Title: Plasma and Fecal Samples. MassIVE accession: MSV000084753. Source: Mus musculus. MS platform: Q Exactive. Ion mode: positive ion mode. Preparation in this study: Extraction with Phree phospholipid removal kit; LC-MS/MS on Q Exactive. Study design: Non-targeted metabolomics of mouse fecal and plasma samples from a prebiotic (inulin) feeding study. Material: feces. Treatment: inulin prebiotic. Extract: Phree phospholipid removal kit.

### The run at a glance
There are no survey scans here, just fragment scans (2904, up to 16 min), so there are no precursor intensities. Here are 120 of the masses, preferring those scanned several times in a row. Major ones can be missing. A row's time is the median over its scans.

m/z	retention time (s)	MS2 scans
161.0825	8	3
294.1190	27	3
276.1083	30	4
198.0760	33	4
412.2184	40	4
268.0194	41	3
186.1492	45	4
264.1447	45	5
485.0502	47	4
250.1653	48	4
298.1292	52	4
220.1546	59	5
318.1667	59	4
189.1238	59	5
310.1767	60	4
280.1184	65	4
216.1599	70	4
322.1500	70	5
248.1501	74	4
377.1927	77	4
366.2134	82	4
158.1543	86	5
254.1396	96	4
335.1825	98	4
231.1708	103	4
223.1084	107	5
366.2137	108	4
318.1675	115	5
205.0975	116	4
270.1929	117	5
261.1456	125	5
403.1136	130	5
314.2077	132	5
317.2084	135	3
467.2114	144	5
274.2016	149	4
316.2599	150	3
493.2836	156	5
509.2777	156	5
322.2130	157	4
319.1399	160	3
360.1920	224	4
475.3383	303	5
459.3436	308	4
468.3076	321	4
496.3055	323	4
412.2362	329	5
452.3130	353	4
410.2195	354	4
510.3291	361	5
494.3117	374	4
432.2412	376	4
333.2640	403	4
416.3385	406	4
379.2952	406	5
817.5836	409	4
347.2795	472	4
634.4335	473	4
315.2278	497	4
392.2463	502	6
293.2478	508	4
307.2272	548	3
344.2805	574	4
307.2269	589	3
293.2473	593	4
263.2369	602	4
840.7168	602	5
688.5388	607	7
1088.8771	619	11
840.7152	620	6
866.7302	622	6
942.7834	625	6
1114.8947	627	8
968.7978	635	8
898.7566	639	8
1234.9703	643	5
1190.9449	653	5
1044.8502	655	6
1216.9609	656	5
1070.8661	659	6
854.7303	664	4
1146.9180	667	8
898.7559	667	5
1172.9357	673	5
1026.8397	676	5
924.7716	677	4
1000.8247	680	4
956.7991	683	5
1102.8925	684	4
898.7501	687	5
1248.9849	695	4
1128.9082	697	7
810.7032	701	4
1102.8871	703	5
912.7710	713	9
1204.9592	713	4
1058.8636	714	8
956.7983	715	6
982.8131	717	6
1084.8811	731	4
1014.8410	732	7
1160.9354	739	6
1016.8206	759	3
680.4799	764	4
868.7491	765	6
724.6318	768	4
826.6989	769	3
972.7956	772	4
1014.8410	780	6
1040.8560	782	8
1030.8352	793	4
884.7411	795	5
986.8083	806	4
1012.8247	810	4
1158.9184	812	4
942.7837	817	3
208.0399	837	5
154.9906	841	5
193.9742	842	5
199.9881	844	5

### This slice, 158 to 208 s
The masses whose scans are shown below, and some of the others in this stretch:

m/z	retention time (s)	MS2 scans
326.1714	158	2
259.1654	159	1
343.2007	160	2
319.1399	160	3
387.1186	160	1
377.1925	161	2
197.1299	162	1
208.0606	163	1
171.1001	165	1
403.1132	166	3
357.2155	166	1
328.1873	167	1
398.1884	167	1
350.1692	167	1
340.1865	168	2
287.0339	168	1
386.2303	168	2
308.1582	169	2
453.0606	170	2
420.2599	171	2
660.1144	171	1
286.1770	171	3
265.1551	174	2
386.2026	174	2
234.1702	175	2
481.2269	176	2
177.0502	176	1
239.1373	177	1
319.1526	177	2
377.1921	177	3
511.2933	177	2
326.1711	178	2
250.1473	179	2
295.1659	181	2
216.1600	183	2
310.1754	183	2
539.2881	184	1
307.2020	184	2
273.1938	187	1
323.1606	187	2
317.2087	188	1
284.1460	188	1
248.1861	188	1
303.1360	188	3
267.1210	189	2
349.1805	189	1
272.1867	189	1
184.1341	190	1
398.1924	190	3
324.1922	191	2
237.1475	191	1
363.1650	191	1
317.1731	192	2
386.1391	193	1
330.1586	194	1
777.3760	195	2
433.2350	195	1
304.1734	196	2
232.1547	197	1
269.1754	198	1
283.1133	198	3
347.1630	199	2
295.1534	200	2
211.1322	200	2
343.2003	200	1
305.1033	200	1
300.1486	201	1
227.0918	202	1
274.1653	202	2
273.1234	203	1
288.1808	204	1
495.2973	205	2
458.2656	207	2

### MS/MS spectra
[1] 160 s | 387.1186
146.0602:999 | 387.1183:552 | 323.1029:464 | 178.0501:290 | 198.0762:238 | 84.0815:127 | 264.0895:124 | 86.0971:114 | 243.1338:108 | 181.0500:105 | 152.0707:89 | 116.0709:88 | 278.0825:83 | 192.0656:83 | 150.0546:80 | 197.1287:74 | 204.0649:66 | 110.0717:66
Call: Fragments: 323.1029 C18H15N2O4+, 198.0762 C9H12NO4+, 178.0501 C9H8NO3+, 146.0602 C9H8NO+. Ion formula probably C19H19N2O7+. Estimated probability 0.69.

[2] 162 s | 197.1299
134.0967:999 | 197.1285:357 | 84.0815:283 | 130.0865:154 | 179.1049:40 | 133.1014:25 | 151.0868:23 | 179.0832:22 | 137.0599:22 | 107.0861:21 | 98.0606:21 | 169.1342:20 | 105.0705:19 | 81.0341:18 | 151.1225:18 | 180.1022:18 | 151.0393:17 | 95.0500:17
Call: Assigned product ions: 134.0967 C9H12N+, 130.0865 C6H12NO2+, 84.0815 C5H10N+. Tentatively alpha-Amino-1H-pyrrole-1-hexanoic acid, NC(CCCCn1cccc1)C(=O)O (C10H16N2O2, [M+H]+). Estimated probability 0.60. Class: Carboxylic acids and derivatives.
Structure candidates for C10H16N2O2 [M+H]+, most likely first:
alpha-Amino-1H-pyrrole-1-hexanoic acid, NC(CCCCn1cccc1)C(=O)O: 0.60
Amyclenomycin, NC1C=CC(CCC(N)C(=O)O)C=C1: 0.03
other: 0.37

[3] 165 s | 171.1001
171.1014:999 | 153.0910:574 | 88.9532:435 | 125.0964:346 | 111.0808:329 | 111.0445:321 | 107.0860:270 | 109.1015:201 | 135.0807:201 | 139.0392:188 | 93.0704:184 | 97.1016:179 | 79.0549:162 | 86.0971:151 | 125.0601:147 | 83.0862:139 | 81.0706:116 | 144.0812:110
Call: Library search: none. No formula scored well. Fragments with one fitting formula: 125.0964 C8H13O+, 111.0808 C7H11O+, 111.0445 C6H7O2+, 109.1015 C8H13+, 107.0860 C8H11+.

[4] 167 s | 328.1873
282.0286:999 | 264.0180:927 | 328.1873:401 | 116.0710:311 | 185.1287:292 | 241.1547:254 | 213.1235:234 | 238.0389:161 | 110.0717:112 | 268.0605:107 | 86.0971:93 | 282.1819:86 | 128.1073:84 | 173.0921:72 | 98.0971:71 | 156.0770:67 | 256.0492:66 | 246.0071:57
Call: Fragments: 241.1547 C12H21N2O3+, 185.1287 C9H17N2O2+, 116.0710 C5H10NO2+. Ion formula probably C15H26N3O5+. Much of the strong signal is not assigned to this ion.

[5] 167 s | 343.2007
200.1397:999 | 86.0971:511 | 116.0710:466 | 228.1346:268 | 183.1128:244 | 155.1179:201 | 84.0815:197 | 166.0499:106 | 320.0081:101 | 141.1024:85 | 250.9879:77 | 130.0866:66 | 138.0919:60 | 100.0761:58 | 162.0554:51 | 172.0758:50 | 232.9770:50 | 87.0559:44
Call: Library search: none. No formula scored well. Fragments with one fitting formula: 138.0919 C8H12NO+, 130.0866 C6H12NO2+, 116.0710 C5H10NO2+, 86.0971 C5H12N+, 84.0815 C5H10N+. Often a marker: 86.0971 (leucine or isoleucine immonium), 84.0815 (lysine or pipecolate immonium); isomers are possible.

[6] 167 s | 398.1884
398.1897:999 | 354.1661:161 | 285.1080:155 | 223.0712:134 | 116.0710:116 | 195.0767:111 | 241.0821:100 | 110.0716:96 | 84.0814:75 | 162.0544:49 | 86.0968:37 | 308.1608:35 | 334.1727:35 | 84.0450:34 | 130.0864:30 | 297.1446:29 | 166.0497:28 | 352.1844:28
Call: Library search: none. No formula scored well. Mass differences fit CH2O2 to 352.1844, CH2O2 + H2O to 334.1727. Fragments with one fitting formula: 116.0710 C5H10NO2+, 86.0968 C5H12N+, 84.0814 C5H10N+, 84.0450 C4H6NO+. Often a marker: 86.0968 (leucine or isoleucine immonium), 84.0814 (lysine or pipecolate immonium), 84.0450 (glutamate or glutamine fragment); isomers are possible.

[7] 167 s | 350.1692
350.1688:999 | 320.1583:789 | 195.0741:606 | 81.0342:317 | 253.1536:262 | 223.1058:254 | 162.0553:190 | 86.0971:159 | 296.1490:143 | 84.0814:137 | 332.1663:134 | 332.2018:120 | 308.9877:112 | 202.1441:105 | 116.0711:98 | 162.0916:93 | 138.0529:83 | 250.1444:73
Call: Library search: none. No formula scored well. Mass differences fit CH2O to 320.1583. Fragments with one fitting formula: 116.0711 C5H10NO2+, 86.0971 C5H12N+, 84.0814 C5H10N+, 81.0342 C5H5O+. Often a marker: 86.0971 (leucine or isoleucine immonium), 84.0814 (lysine or pipecolate immonium); isomers are possible.

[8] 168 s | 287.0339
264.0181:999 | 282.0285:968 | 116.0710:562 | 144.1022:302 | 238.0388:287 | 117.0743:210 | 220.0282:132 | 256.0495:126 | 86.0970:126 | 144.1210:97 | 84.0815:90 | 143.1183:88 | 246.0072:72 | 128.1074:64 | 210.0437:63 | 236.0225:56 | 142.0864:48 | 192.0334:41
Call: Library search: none. No formula scored well. Fragments with one fitting formula: 86.0970 C5H12N+, 84.0815 C5H10N+.

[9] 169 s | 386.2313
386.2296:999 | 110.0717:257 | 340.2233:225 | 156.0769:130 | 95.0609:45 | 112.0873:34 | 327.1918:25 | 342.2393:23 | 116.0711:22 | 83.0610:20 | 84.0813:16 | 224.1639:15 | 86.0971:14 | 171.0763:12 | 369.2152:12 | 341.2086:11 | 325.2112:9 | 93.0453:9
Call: Ion formula probably C18H32N3O6+. Estimated probability 0.86. Class: Carboxylic acids and derivatives. A better scan would help confirm this.

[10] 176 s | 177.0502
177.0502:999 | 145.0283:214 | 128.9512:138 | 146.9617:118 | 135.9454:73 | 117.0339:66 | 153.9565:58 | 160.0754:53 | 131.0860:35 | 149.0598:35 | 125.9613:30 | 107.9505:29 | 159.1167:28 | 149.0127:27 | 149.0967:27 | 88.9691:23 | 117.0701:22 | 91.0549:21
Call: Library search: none. No formula scored well. Fragments with one fitting formula: 117.0701 C9H9+, 91.0549 C7H7+.

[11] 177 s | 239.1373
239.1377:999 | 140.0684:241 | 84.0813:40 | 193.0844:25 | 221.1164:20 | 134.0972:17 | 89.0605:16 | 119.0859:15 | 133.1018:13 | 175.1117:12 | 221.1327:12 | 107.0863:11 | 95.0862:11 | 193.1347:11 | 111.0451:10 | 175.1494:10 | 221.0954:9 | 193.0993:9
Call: Ion formula probably C10H20N2NaO3+. Estimated probability 0.81. Class: Carboxylic acids and derivatives. A better scan would help confirm this.

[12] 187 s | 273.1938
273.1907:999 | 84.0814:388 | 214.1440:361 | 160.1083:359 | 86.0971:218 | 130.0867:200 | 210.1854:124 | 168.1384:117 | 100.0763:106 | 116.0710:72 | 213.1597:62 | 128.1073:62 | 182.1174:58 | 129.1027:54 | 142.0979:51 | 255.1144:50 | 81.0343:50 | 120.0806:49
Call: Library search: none. Ranked ion formulas (unconfirmed): C12H25N4O3+, score 0.61. The first would be C12H24N4O3 as [M+H]+. If C12H25N4O3+: peaks explained: 214.1440 C11H20NO3+, 160.1083 C6H14N3O2+, 84.0814 C5H10N+.

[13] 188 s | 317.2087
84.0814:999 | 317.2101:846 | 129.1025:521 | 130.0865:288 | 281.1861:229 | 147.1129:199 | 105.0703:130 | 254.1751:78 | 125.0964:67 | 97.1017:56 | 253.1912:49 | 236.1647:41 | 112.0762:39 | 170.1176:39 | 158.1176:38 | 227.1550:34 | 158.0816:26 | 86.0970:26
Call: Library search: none. Ranked ion formulas (unconfirmed): C15H29N2O5+, score 0.81. The first would be C15H28N2O5 as [M+H]+. Fragments with one fitting formula: 147.1129 C6H15N2O2+, 125.0964 C8H13O+, 105.0703 C8H9+, 97.1017 C7H13+, 84.0814 C5H10N+. Often a marker: 84.0814 (lysine or pipecolate immonium); isomers are possible.

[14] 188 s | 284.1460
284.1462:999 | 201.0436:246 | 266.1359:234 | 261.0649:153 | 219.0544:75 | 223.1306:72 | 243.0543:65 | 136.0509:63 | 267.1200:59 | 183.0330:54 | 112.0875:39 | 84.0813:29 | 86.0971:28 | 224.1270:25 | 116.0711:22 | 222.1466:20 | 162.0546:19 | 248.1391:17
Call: Ion formula probably C12H23NNaO5+. Another ion of the same compound would help confirm this.

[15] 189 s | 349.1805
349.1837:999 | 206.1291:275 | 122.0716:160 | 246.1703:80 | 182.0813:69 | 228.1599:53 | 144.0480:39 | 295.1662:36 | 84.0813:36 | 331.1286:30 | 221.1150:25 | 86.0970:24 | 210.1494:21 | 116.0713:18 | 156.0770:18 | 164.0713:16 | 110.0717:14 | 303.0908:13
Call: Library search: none. No formula scored well. Fragments with one fitting formula: 116.0713 C5H10NO2+, 86.0970 C5H12N+, 84.0813 C5H10N+.

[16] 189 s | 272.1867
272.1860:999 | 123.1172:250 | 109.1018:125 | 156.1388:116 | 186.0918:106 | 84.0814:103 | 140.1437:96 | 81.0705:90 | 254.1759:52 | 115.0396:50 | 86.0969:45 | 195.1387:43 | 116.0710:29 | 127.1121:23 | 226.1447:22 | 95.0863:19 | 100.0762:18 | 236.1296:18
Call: Fragments: 156.1388 C9H18NO+, 140.1437 C9H18N+, 123.1172 C9H15+, 109.1018 C8H13+, 84.0814 C5H10N+, 81.0705 C6H9+. Ion formula probably C14H26NO4+. Estimated probability 0.56.

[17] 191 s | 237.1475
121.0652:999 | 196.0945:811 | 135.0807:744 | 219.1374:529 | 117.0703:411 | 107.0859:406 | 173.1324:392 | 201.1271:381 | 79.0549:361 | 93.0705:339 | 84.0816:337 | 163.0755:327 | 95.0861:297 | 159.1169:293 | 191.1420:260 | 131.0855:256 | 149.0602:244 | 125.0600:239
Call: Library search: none. No formula scored well. Mass differences fit H2O to 219.1374, 2 H2O to 201.1271, CH2O2 to 191.1420, CH2O2 + H2O to 173.1324. Fragments with one fitting formula: 173.1324 C13H17+, 135.0807 C9H11O+, 121.0652 C8H9O+, 117.0703 C9H9+, 107.0859 C8H11+.

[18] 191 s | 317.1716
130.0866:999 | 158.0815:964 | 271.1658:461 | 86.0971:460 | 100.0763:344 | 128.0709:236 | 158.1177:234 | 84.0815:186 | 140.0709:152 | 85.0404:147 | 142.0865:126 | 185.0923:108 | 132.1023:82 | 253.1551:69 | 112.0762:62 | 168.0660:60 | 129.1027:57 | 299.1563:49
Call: Assigned ions: 271.1658 C13H23N2O4+, 158.0815 C7H12NO3+, 130.0866 C6H12NO2+, 128.0709 C6H10NO2+, 100.0763 C5H10NO+, 86.0971 C5H12N+. Ion formula probably C14H25N2O6+. Estimated probability 0.67. Class: Carboxylic acids and derivatives.

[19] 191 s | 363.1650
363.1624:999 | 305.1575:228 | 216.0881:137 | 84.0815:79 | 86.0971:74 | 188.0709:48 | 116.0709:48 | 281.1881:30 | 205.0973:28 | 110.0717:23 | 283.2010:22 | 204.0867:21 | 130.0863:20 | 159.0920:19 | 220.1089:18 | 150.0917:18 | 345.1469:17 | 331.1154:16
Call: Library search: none. No formula scored well. Fragments with one fitting formula: 159.0920 C10H11N2+, 116.0709 C5H10NO2+, 86.0971 C5H12N+, 84.0815 C5H10N+. Often a marker: 86.0971 (leucine or isoleucine immonium), 84.0815 (lysine or pipecolate immonium); isomers are possible.

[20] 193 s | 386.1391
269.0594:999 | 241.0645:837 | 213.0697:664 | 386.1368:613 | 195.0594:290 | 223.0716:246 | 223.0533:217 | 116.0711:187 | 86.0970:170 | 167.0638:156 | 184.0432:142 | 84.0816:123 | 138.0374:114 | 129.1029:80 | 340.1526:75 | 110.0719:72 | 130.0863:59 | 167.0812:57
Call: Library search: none. Ranked ion formulas (unconfirmed): C16H24N3O6S+, score 0.09. Fragments with one fitting formula: 129.1029 C6H13N2O+, 116.0711 C5H10NO2+, 86.0970 C5H12N+, 84.0816 C5H10N+. Often a marker: 86.0970 (leucine or isoleucine immonium); isomers are possible.

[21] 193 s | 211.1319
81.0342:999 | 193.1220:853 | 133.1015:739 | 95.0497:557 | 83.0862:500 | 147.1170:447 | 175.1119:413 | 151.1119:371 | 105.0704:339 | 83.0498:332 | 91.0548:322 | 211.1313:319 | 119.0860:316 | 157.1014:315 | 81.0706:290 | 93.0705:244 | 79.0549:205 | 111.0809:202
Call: Assigned ions: 193.1220 C12H17O2+, 81.0342 C5H5O+. Composition C12H19O3+; not identified further. Estimated probability 1.00.
Structure candidates for C12H18O3 [M+H]+, most likely first:
2-furan-octanoic acid, O=C(O)CCCCCCCc1ccco1: 0.29
other: 0.71

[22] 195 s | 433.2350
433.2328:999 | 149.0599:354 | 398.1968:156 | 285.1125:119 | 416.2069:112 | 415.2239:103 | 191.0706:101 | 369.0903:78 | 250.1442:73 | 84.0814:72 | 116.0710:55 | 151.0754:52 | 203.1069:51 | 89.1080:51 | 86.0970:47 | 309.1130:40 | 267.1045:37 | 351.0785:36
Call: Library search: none. Ranked ion formulas (unconfirmed): C23H33N2O6+, score 0.56. If C23H33N2O6+: fragment formulas: 416.2069 C23H30NO6+, 415.2239 C23H31N2O5+, 398.1968 C23H28NO5+, 285.1125 C17H17O4+, 191.0706 C11H11O3+, 149.0599 C9H9O2+. Mass differences fit H2O to 415.2239, H2O + NH3 to 398.1968.

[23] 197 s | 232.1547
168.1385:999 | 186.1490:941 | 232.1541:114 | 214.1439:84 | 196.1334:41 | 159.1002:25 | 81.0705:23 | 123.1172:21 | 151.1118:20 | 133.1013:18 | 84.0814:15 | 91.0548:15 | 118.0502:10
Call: Fragment formulas: 214.1439 C11H20NO3+, 186.1490 C10H20NO2+, 168.1385 C10H18NO+. Composition C11H22NO4+; not identified further. Estimated probability 1.00. Class: Carboxylic acids and derivatives.

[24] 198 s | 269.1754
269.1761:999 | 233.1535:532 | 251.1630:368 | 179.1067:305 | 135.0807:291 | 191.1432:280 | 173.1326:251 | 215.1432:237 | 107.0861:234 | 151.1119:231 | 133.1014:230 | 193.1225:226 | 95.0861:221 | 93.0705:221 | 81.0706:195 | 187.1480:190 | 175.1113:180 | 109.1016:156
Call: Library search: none. No formula scored well. Mass differences fit 2 H2O to 233.1535, 3 H2O to 215.1432. Fragments with one fitting formula: 133.1014 C10H13+, 107.0861 C8H11+, 95.0861 C7H11+, 93.0705 C7H9+, 81.0706 C6H9+.

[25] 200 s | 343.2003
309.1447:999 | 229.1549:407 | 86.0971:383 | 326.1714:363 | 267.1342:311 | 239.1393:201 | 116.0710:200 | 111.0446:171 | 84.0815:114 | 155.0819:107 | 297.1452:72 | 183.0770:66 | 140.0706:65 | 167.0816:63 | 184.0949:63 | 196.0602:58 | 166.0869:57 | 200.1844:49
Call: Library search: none. No formula scored well. Fragments with one fitting formula: 155.0819 C7H11N2O2+, 116.0710 C5H10NO2+, 111.0446 C6H7O2+, 86.0971 C5H12N+, 84.0815 C5H10N+. Often a marker: 86.0971 (leucine or isoleucine immonium); isomers are possible.

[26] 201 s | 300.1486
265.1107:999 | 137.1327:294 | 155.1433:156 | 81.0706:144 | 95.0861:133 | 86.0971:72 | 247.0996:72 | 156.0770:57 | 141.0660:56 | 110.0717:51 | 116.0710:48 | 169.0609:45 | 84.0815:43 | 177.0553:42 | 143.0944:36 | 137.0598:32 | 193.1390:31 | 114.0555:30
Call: Ion formula probably C11H26NO6S+. Estimated probability 0.73.

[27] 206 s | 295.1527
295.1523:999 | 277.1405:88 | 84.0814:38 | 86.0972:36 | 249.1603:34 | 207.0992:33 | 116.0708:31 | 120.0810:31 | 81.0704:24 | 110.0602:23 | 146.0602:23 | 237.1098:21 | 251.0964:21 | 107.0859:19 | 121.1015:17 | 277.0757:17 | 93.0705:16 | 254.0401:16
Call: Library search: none. No formula scored well. Fragments with one fitting formula: 120.0810 C8H10N+, 116.0708 C5H10NO2+, 86.0972 C5H12N+, 84.0814 C5H10N+, 81.0704 C6H9+. Often a marker: 120.0810 (phenylalanine immonium), 86.0972 (leucine or isoleucine immonium), 84.0814 (lysine or pipecolate immonium); isomers are possible.

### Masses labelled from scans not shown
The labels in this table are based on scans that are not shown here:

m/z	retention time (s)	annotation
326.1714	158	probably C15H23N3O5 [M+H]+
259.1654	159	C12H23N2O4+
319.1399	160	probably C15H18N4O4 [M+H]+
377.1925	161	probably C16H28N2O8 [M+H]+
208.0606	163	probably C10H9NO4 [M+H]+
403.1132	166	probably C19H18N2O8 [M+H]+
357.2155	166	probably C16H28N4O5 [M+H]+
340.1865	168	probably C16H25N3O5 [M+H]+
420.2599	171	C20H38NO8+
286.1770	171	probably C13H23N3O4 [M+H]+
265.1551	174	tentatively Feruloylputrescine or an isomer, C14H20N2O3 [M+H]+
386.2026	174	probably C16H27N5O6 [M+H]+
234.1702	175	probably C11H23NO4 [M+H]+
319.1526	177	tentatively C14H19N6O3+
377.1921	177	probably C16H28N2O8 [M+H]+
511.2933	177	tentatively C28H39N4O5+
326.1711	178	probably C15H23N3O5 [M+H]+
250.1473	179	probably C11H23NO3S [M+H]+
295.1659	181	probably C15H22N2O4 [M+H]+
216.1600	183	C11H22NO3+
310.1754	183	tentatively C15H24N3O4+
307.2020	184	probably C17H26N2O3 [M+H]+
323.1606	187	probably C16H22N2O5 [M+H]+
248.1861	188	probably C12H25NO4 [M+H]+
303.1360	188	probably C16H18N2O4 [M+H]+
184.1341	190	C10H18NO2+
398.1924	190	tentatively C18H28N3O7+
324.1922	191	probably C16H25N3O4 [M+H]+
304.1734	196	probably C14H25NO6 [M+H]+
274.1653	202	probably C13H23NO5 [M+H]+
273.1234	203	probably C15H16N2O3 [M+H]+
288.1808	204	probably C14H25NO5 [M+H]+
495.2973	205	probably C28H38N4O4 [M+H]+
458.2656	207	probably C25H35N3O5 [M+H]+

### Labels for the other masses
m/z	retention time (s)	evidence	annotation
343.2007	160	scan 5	not assigned
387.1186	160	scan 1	tentatively C19H19N2O7+
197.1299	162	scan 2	tentatively alpha-Amino-1H-pyrrole-1-hexanoic acid, C10H16N2O2 [M+H]+
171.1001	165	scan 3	not assigned
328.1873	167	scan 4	tentatively C15H26N3O5+ (the spectrum may be mixed)
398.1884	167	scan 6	not assigned
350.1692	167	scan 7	not assigned
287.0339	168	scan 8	not assigned
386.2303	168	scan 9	tentatively C18H32N3O6+
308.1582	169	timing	probably [M+Na]+ of the molecule that gives 286.1770 (C13H23N3O4)
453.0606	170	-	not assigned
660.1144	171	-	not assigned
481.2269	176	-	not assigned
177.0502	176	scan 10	not assigned
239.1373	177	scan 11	tentatively C10H20N2NaO3+
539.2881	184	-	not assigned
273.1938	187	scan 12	not assigned
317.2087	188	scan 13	not assigned
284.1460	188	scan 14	tentatively C12H23NNaO5+
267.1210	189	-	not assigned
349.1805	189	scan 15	not assigned
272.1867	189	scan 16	tentatively C14H26NO4+
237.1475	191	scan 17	not assigned
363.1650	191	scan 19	not assigned
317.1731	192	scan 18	tentatively C14H25N2O6+
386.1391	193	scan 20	not assigned
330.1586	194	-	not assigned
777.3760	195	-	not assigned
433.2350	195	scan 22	not assigned
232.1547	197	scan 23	C11H22NO4+
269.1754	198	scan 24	not assigned
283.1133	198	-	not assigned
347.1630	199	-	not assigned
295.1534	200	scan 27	not assigned
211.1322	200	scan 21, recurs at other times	C12H19O3+ (perhaps background, or a peak's tail)
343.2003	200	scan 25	not assigned
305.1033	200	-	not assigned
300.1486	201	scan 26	tentatively C11H26NO6S+
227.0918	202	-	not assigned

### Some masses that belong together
- At 171 s, 2 masses probably come from one molecule, C13H23N3O4: 286.1770 [M+H]+ and 308.1582 [M+Na]+.